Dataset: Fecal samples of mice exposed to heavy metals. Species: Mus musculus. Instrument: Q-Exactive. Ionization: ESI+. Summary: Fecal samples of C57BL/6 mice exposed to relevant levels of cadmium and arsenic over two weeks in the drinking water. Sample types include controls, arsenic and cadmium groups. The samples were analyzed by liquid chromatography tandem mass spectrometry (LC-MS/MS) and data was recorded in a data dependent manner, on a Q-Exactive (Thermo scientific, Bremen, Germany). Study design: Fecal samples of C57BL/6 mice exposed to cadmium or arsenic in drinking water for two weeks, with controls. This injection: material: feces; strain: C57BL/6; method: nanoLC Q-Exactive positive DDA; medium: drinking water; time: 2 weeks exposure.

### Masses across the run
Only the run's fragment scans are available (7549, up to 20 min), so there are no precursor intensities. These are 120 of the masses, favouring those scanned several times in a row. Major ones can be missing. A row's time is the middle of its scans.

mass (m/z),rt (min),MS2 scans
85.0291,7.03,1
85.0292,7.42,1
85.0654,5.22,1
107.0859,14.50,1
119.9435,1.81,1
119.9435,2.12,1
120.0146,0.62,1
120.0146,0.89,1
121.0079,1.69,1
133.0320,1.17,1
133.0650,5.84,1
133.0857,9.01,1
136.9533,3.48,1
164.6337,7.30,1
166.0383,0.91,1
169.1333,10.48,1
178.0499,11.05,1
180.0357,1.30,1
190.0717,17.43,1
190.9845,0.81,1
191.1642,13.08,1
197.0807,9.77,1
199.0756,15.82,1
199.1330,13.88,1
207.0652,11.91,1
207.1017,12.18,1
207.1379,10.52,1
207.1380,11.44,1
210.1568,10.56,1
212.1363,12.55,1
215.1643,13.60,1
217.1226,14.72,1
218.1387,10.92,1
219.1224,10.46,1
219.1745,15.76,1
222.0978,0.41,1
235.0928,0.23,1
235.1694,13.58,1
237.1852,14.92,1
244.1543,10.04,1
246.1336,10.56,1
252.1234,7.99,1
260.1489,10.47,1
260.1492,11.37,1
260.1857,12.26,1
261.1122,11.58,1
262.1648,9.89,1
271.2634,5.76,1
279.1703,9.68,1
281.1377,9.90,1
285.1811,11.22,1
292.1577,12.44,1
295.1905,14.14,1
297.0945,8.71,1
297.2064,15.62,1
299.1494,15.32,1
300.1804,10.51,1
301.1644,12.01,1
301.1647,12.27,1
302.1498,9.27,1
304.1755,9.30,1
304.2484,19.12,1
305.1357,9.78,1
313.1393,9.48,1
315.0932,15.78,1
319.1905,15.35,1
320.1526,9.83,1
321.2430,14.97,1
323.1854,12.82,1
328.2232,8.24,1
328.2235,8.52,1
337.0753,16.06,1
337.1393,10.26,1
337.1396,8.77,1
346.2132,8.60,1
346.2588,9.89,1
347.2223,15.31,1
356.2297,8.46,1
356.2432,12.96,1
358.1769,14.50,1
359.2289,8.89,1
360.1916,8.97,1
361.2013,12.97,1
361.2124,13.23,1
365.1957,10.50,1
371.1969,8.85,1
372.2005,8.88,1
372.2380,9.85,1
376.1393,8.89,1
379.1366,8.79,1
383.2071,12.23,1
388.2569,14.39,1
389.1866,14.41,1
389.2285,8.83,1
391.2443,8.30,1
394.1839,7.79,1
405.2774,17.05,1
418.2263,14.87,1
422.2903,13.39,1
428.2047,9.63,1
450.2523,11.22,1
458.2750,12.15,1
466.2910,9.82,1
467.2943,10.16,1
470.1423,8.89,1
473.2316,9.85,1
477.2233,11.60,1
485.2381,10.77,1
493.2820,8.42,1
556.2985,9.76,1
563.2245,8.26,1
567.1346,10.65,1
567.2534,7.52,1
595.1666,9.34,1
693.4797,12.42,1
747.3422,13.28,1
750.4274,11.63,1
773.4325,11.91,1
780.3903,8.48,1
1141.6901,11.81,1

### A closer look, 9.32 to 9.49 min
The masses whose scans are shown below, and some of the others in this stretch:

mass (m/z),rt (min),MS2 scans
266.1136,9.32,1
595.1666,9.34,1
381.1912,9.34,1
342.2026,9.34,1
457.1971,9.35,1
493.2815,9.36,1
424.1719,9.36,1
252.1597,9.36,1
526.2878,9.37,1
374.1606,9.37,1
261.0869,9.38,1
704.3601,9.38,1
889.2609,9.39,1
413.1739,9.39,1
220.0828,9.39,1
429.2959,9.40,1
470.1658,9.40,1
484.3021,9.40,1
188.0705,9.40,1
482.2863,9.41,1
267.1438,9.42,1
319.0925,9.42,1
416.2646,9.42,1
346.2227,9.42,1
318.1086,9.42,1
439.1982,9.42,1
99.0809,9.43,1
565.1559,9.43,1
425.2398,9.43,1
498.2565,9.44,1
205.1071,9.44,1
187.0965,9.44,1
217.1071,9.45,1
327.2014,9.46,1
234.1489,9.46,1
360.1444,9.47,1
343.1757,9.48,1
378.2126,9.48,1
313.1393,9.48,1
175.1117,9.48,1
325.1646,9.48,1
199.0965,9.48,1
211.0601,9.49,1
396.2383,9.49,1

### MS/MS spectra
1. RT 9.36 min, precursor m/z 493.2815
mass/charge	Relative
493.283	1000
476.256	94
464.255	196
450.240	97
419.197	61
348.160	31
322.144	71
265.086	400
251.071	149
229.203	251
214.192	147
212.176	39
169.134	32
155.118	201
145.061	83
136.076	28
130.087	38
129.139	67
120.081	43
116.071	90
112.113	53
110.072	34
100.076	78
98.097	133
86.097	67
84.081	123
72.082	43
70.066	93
Tentatively O=C1C2c3cc(ccc3OC2c2ccc(O)cc2)C2CC(O)=NCCCN1CCCCNCCCN2 or a related isomer (C28H36N4O4, [M+H]+).
Annotated peaks: 493.283 C28H37N4O4+ (precursor); 476.256 C28H34N3O4+ (NH3 lost); 464.255 C27H34N3O4+ (CH3N lost); 450.240 C26H32N3O4+ (C2H5N lost); 419.197 C25H27N2O4+ (C3H10N2 lost); 348.160 C22H22NO3+; 322.144 C20H20NO3+; 265.086 C17H13O3+; 251.071 C16H11O3+; 229.203 C11H25N4O+; 214.192 C11H24N3O+; 212.176 C11H22N3O+; 169.134 C9H17N2O+; 155.118 C8H15N2O+; 145.061 C5H9N2O3+; 136.076 C8H10NO+; 130.087 C6H12NO2+; 129.139 C7H17N2+; 120.081 C8H10N+; 116.071 C5H10NO2+; 112.113 C7H14N+; 110.072 C5H8N3+; 100.076 C5H10NO+; 98.097 C6H12N+; 86.097 C5H12N+; 84.081 C5H10N+; 72.082 C4H10N+; 70.066 C4H8N+
Possible structures for C28H36N4O4 [M+H]+ (probability): O=C1C2c3cc(ccc3OC2c2ccc(O)cc2)C2CC(O)=NCCCN1CCCCNCCCN2, p=0.35; O=C1CC2NCCCNCCCCN(CCCN1)C(=O)C=Cc1ccc(O)c(c1)Oc1ccc2cc1, p=0.12; O=C1CC2NCCCNCCCCN(CCCN1)C(=O)C1c3c(cccc32)OC1c1ccc(O)cc1, p=0.11; O=C1CC2NCCCCNCCCN(CCCN1)C(=O)C1c3cc2ccc3OC1c1ccc(O)cc1, p=0.06; none of these, p=0.36

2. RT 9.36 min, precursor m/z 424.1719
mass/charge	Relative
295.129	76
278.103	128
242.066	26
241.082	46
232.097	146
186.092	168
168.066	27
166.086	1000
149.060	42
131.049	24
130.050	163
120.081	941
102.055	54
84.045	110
C19H26N3O8+; most likely C19H25N3O8 as [M+H]+. No structure assigned. Class: Carboxylic acids and derivatives.
Annotated peaks: 295.129 C14H19N2O5+; 278.103 C14H16NO5+; 241.082 C10H13N2O5+; 232.097 C13H14NO3+; 186.092 C12H12NO+; 166.086 C9H12NO2+; 149.060 C9H9O2+; 130.050 C5H8NO3+; 120.081 C8H10N+; 102.055 C4H8NO2+; 84.045 C4H6NO+
Possible structures for C19H25N3O8 [M+H]+ (probability): NC(CCC(=O)NC(CCC(=O)NC(Cc1ccccc1)C(=O)O)C(=O)O)C(=O)O (in silico), p=0.17; NC(CCC(=O)NC(CCC(=O)O)C(=O)NC(Cc1ccccc1)C(=O)O)C(=O)O (in silico), p=0.03; none of these, p=0.80

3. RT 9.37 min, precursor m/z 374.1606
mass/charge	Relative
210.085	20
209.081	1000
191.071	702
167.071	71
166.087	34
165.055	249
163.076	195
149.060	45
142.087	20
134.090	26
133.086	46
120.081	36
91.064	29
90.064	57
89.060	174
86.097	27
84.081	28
Best ion formula, uncertain: C20H24NO6+.
Annotated peaks: 209.081 C11H13O4+; 191.071 C11H11O3+; 167.071 C9H11O3+; 165.055 C9H9O3+; 163.076 C10H11O2+; 149.060 C9H9O2+; 133.086 C6H13O3+; 89.060 C4H9O2+

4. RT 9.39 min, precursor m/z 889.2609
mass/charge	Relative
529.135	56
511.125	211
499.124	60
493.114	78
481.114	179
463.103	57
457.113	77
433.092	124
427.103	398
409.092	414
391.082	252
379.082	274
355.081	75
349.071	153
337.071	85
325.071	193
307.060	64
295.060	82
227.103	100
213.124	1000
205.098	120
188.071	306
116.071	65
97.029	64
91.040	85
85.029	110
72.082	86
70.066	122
Fragments with one fitting formula: 116.071 C5H10NO2+, 97.029 C5H5O2+, 91.040 C3H7O3+, 85.029 C4H5O2+, 72.082 C4H10N+, 70.066 C4H8N+. Formula: undetermined. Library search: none.

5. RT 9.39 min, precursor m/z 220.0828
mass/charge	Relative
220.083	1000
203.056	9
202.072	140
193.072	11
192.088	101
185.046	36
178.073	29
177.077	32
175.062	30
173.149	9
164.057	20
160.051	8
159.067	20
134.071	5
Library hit: c1(=O)nc(N)[nH]c2ncc(C(=O)CC)nc12; C9H9N5O2; [M+H]+.
Annotated peaks: 220.083 C9H10N5O2+ (precursor); 203.056 C9H7N4O2+ (NH3 lost); 202.072 C9H8N5O+ (H2O lost); 193.072 C8H9N4O2+ (HCN lost); 192.088 C8H10N5O+ (CO lost); 185.046 C9H5N4O+ (H2O + NH3 lost); 178.073 C7H8N5O+ (C2H2O lost); 177.077 C8H9N4O+ (HNCO lost); 175.062 C8H7N4O+ (CH3NO lost); 164.057 C6H6N5O+ (piece *c1cnc2[nH]c(N)nc(=O)c2n1); 160.051 C8H6N3O+ (CH4N2O lost); 159.067 C8H7N4+ (CH3NO2 lost); 134.071 C7H8N3+ (C2H2N2O2 lost)

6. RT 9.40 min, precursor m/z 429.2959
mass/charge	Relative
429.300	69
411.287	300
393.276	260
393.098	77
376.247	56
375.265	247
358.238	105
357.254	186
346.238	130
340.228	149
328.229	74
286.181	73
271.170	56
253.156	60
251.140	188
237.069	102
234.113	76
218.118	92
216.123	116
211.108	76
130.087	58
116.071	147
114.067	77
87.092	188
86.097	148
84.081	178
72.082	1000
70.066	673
C22H41N2O6+; most likely C22H40N2O6 as [M+H]+. No structure assigned.
Annotated peaks: 429.300 C22H41N2O6+ (precursor); 411.287 C22H39N2O5+ (H2O lost); 393.276 C22H37N2O4+ (2 H2O lost); 375.265 C22H35N2O3+ (3 H2O lost); 358.238 C22H32NO3+; 357.254 C22H33N2O2+; 346.238 C21H32NO3+; 340.228 C22H30NO2+; 328.229 C21H30NO2+; 253.156 C13H21N2O3+; 234.113 C13H16NO3+; 218.118 C13H16NO2+; 216.123 C10H18NO4+; 211.108 C10H15N2O3+; 130.087 C6H12NO2+; 116.071 C5H10NO2+; 87.092 C4H11N2+; 86.097 C5H12N+; 84.081 C5H10N+; 72.082 C4H10N+; 70.066 C4H8N+

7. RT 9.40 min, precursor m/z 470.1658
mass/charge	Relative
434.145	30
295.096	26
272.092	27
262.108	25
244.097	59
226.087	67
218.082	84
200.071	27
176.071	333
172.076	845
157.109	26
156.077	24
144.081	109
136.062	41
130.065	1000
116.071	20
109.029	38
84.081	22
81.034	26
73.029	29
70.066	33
Composition C21H28NO11+; not identified further.
Annotated peaks: 244.097 C14H14NO3+; 226.087 C14H12NO2+; 218.082 C12H12NO3+; 176.071 C10H10NO2+; 172.076 C11H10NO+; 144.081 C10H10N+; 130.065 C9H8N+

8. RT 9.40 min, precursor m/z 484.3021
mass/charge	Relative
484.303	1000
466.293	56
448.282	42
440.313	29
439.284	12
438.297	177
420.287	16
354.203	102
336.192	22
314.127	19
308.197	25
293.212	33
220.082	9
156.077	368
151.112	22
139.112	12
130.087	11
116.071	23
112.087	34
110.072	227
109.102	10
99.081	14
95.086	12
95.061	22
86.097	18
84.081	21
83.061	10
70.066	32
Best ion formula, uncertain: C24H42N3O7+. This ion alone may not settle the call.
Annotated peaks: 484.303 C24H42N3O7+ (precursor); 466.293 C24H40N3O6+ (H2O lost); 448.282 C24H38N3O5+ (2 H2O lost); 440.313 C23H42N3O5+ (CO2 lost); 438.297 C23H40N3O5+ (CH2O2 lost); 420.287 C23H38N3O4+ (CH2O2 + H2O lost); 354.203 C17H28N3O5+; 336.192 C17H26N3O4+; 308.197 C16H26N3O3+; 293.212 C18H29O3+; 156.077 C6H10N3O2+; 151.112 C10H15O+; 116.071 C5H10NO2+; 112.087 C5H10N3+; 110.072 C5H8N3+; 95.061 C5H7N2+; 86.097 C5H12N+; 84.081 C5H10N+; 70.066 C4H8N+

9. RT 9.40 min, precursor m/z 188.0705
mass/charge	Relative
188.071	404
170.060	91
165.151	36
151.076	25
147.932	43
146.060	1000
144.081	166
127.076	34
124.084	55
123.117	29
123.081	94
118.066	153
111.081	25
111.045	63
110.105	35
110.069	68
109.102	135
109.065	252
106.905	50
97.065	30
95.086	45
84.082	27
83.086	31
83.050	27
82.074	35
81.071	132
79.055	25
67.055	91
Composition C11H10NO2+; not identified further.
Annotated peaks: 188.071 C11H10NO2+ (precursor); 170.060 C11H8NO+ (H2O lost); 146.060 C9H8NO+ (C2H2O lost); 144.081 C10H10N+ (CO2 lost); 118.066 C8H8N+ (C3H2O2 lost); 111.045 C6H7O2+ (C5H3N lost); 67.055 C5H7+

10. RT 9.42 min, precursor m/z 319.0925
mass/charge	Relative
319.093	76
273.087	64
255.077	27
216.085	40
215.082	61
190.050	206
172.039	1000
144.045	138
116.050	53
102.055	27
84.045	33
C15H15N2O6+; most likely C15H14N2O6 as [M+H]+. No structure assigned. Class: Carboxylic acids and derivatives.
Annotated peaks: 319.093 C15H15N2O6+ (precursor); 273.087 C14H13N2O4+ (CH2O2 lost); 215.082 C12H11N2O2+; 190.050 C10H8NO3+; 172.039 C10H6NO2+; 144.045 C9H6NO+; 116.050 C8H6N+
Possible structures for C15H14N2O6 [M+H]+ (probability): N#CC(=Cc1ccc(O)cc1)C(=O)NC(CCC(=O)O)C(=O)O (in silico), p=0.12; O=C(O)CCC(NC(=O)c1cc(=O)[nH]c2ccccc12)C(=O)O (in silico), p=0.07; none of these, p=0.81

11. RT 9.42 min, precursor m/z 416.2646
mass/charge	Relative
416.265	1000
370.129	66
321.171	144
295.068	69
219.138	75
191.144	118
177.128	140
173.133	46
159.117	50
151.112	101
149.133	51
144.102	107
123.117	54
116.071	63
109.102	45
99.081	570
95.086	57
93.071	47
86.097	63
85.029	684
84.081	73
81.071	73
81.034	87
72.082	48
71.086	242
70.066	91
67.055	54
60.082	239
A weak lead: CAR 14:2;O3, C21H37NO7, [M+H]+.
Annotated peaks: 416.265 C21H38NO7+ (precursor); 321.171 C18H25O5+; 219.138 C14H19O2+; 191.144 C13H19O+; 177.128 C12H17O+; 173.133 C13H17+; 159.117 C12H15+; 151.112 C10H15O+; 149.133 C11H17+; 144.102 C7H14NO2+; 123.117 C9H15+; 116.071 C5H10NO2+; 109.102 C8H13+; 99.081 C6H11O+; 95.086 C7H11+; 93.071 C7H9+; 86.097 C5H12N+; 85.029 C4H5O2+; 84.081 C5H10N+; 81.071 C6H9+; 81.034 C5H5O+; 72.082 C4H10N+; 71.086 C5H11+; 70.066 C4H8N+; 67.055 C5H7+; 60.082 C3H10N+

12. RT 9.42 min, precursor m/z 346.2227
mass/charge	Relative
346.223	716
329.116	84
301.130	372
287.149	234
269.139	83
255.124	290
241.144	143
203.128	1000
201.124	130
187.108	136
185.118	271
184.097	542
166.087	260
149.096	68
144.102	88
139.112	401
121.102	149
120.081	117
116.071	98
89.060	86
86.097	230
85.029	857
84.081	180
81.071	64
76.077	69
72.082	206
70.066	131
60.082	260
Level 3: CAR 10:1;O2 | C17H31NO6 | [M+H]+.
Annotated peaks: 346.223 C17H32NO6+ (precursor); 287.149 C14H23O6+ (C3H9N lost); 269.139 C14H21O5+; 241.144 C13H21O4+; 203.128 C10H19O4+; 185.118 C10H17O3+; 184.097 C9H14NO3+; 166.087 C9H12NO2+; 149.096 C10H13O+; 144.102 C7H14NO2+; 139.112 C9H15O+; 121.102 C9H13+; 120.081 C8H10N+; 116.071 C5H10NO2+; 89.060 C4H9O2+; 86.097 C5H12N+; 85.029 C4H5O2+; 84.081 C5H10N+; 81.071 C6H9+; 76.077 C3H10NO+; 72.082 C4H10N+; 70.066 C4H8N+; 60.082 C3H10N+

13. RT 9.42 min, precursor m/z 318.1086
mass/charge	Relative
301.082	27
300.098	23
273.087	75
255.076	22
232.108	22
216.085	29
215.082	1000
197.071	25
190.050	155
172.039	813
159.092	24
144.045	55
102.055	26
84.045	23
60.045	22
C15H16N3O5+; most likely C15H15N3O5 as [M+H]+. No structure assigned. Class: Carboxylic acids and derivatives.
Annotated peaks: 273.087 C14H13N2O4+ (CH3NO lost); 215.082 C12H11N2O2+; 190.050 C10H8NO3+; 172.039 C10H6NO2+; 144.045 C9H6NO+
Possible structures for C15H15N3O5 [M+H]+ (probability): N#CC(=Cc1ccc(O)cc1)C(=O)NC(CCC(N)=O)C(=O)O (in silico), p=0.07; NC(=O)CCC(NC(=O)c1nc2ccccc2cc1O)C(=O)O, p=0.06; none of these, p=0.87

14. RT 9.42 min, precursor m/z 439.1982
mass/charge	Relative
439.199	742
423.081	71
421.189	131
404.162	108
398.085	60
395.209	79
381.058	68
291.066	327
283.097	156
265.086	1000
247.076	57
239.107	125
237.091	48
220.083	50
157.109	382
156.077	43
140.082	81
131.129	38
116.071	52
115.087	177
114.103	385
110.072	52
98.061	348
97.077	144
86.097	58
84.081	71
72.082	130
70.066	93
Tentatively NC(N)=NCCCCNC(=O)C1c2cc(C=CC(=O)O)ccc2OC1c1ccc(O)cc1 or a related isomer (C23H26N4O5, [M+H]+).
Annotated peaks: 439.199 C23H27N4O5+ (precursor); 421.189 C23H25N4O4+ (H2O lost); 404.162 C23H22N3O4+ (H2O + NH3 lost); 395.209 C22H27N4O3+ (CO2 lost); 291.066 C18H11O4+; 283.097 C17H15O4+; 265.086 C17H13O3+; 247.076 C17H11O2+; 239.107 C16H15O2+; 237.091 C16H13O2+; 157.109 C6H13N4O+; 156.077 C6H10N3O2+; 140.082 C6H10N3O+; 116.071 C5H10NO2+; 115.087 C5H11N2O+; 114.103 C5H12N3+; 110.072 C5H8N3+; 98.061 C5H8NO+; 97.077 C5H9N2+; 86.097 C5H12N+; 84.081 C5H10N+; 72.082 C4H10N+; 70.066 C4H8N+
Possible structures for C23H26N4O5 [M+H]+ (probability): NC(N)=NCCCCNC(=O)C1c2cc(C=CC(=O)O)ccc2OC1c1ccc(O)cc1, p=0.38; NC(N)=NCCCCNC(=O)C=Cc1ccc2c(c1)C(C(=O)O)C(c1ccc(O)cc1)O2, p=0.07; N=C(N)NCCCCNC(=O)C1C(=Cc2ccc(O)cc2)C(=O)OC1c1ccc(O)cc1 (in silico), p=0.03; none of these, p=0.52

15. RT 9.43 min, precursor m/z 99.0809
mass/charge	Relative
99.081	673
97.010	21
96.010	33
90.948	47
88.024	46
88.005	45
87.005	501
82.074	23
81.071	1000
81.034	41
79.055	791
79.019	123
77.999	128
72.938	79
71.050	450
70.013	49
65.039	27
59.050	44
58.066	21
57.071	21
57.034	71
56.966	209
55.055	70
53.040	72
Composition C6H11O+; not identified further.

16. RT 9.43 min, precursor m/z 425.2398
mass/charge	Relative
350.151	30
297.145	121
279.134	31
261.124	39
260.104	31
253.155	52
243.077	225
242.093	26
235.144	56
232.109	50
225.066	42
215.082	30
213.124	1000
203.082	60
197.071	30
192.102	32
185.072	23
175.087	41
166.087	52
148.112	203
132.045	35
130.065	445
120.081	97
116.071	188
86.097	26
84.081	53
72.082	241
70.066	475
Composition C20H33N4O6+; not identified further.
Annotated peaks: 297.145 C14H21N2O5+; 253.155 C13H21N2O3+; 235.144 C13H19N2O2+; 232.109 C12H14N3O2+; 225.066 C13H9N2O2+; 213.124 C10H17N2O3+; 203.082 C11H11N2O2+; 175.087 C10H11N2O+; 166.087 C9H12NO2+; 148.112 C10H14N+; 130.065 C9H8N+; 120.081 C8H10N+; 116.071 C5H10NO2+; 84.081 C5H10N+; 72.082 C4H10N+; 70.066 C4H8N+

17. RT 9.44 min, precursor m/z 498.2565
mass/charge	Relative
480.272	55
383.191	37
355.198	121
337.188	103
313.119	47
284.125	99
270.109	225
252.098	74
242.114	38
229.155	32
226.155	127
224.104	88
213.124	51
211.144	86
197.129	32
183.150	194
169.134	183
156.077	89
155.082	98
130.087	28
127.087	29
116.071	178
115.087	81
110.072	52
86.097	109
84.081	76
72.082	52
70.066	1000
Best ion formula, uncertain: C22H36N5O8+.
Annotated peaks: 355.198 C16H27N4O5+; 284.125 C12H18N3O5+; 270.109 C11H16N3O5+; 252.098 C11H14N3O4+; 226.155 C11H20N3O2+; 224.104 C10H14N3O3+; 213.124 C10H17N2O3+; 211.144 C11H19N2O2+; 183.150 C10H19N2O+; 169.134 C9H17N2O+; 156.077 C6H10N3O2+; 155.082 C7H11N2O2+; 116.071 C5H10NO2+; 115.087 C5H11N2O+; 110.072 C5H8N3+; 86.097 C5H12N+; 84.081 C5H10N+; 72.082 C4H10N+; 70.066 C4H8N+

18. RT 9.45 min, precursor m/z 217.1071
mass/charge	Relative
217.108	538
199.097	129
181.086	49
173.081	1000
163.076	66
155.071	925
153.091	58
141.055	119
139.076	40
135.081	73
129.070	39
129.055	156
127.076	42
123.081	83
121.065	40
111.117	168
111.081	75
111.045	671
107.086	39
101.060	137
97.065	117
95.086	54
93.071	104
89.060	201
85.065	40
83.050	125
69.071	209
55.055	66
Tentatively Lactone G (AA-DEG), O=C1CCCCC(=O)OCCOCCO1 (C10H16O5, [M+H]+).
Annotated peaks: 217.108 C10H17O5+ (precursor); 199.097 C10H15O4+ (H2O lost); 181.086 C10H13O3+ (2 H2O lost); 173.081 C8H13O4+ (C2H4O lost); 163.076 C10H11O2+ (3 H2O lost); 155.071 C8H11O3+ (C2H6O2 lost); 153.091 C9H13O2+ (CH2O2 + H2O lost); 141.055 C7H9O3+ (C3H8O2 lost); 139.076 C8H11O2+ (C2H6O3 lost); 135.081 C9H11O+; 129.055 C6H9O3+ (C4H8O2 lost); 127.076 C7H11O2+ (C3H6O3 lost); 123.081 C8H11O+ (C2H6O4 lost); 111.117 C8H15+; 111.081 C7H11O+; 111.045 C6H7O2+; 101.060 C5H9O2+; 97.065 C6H9O+; 95.086 C7H11+; 93.071 C7H9+; 89.060 C4H9O2+; 83.050 C5H7O+; 69.071 C5H9+; 55.055 C4H7+
Possible structures for C10H16O5 [M+H]+ (probability): Lactone G (AA-DEG), O=C1CCCCC(=O)OCCOCCO1, p=0.59; none of these, p=0.41

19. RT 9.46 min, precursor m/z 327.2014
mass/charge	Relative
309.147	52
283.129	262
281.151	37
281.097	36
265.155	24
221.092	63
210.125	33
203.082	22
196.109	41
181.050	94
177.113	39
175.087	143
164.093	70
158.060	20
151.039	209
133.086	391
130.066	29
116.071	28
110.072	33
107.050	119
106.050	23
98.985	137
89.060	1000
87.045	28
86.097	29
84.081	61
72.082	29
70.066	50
C14H30O8, seen as [M+H]+; assigned to heptaethylene glycol, OCCOCCOCCOCCOCCOCCOCCO. Class: Organooxygen compounds.
Annotated peaks: 151.039 C8H7O3+; 133.086 C6H13O3+ (piece *CCOCCOCCO); 107.050 C7H7O+; 89.060 C4H9O2+ (piece *CCOCCO)
Possible structures for C14H30O8 [M+H]+ (probability): heptaethylene glycol, OCCOCCOCCOCCOCCOCCOCCO, p=1.00; none of these, p=0.00

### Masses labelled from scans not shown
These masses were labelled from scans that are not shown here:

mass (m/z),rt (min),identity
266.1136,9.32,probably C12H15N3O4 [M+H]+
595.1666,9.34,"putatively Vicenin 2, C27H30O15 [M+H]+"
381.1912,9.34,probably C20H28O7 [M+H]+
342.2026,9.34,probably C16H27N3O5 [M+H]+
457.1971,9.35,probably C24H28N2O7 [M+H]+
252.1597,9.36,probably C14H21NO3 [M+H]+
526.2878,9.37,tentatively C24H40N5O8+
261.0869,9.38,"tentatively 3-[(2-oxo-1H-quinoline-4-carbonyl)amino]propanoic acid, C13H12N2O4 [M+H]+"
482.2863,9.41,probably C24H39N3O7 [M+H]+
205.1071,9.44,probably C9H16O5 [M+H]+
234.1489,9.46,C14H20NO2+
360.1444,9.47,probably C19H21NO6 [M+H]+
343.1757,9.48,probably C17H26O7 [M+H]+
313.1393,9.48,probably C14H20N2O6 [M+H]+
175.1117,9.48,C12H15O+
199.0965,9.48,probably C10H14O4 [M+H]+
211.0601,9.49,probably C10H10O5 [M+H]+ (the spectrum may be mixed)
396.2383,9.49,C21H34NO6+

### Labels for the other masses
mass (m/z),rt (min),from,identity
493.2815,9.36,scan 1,"tentatively O=C1C2c3cc(ccc3OC2c2ccc(O)cc2)C2CC(O)=NCCCN1CCCCNCCCN2 or an isomer, C28H36N4O4 [M+H]+"
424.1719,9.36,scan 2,probably C19H25N3O8 [M+H]+
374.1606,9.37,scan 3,tentatively C20H24NO6+
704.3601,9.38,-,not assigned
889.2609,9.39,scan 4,not assigned
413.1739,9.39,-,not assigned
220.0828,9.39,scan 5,"putatively CCC(=O)c1cnc2[nH]c(N)nc(=O)c2n1, C9H9N5O2 [M+H]+"
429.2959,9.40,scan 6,probably C22H40N2O6 [M+H]+
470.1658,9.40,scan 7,C21H28NO11+
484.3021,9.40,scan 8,tentatively C24H42N3O7+
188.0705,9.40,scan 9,C11H10NO2+
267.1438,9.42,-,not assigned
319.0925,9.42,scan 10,probably C15H14N2O6 [M+H]+
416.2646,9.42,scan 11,"tentatively CAR 14:2;O3, C21H37NO7 [M+H]+"
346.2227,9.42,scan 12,"CAR 10:1;O2, C17H31NO6 [M+H]+"
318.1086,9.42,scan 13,probably C15H15N3O5 [M+H]+
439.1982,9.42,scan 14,"tentatively NC(N)=NCCCCNC(=O)C1c2cc(C=CC(=O)O)ccc2OC1c1ccc(O)cc1 or an isomer, C23H26N4O5 [M+H]+"
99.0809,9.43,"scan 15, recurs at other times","probably C6H11O+ (perhaps background, or a peak's tail)"
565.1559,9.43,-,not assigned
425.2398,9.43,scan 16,C20H33N4O6+
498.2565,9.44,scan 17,tentatively C22H36N5O8+
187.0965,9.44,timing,probably [M+H-H2O]+ of the molecule that gives 205.1071 (C9H16O5)
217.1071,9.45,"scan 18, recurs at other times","tentatively Lactone G (AA-DEG), C10H16O5 [M+H]+, usually a lab contaminant (perhaps background, or a peak's tail)"
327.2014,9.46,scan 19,"heptaethylene glycol, C14H30O8 [M+H]+, usually a lab contaminant"
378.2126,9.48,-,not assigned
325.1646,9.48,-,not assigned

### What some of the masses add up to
- At 9.44 min, 2 masses probably come from one molecule, C9H16O5: 205.1071 [M+H]+ and 187.0965 [M+H-H2O]+.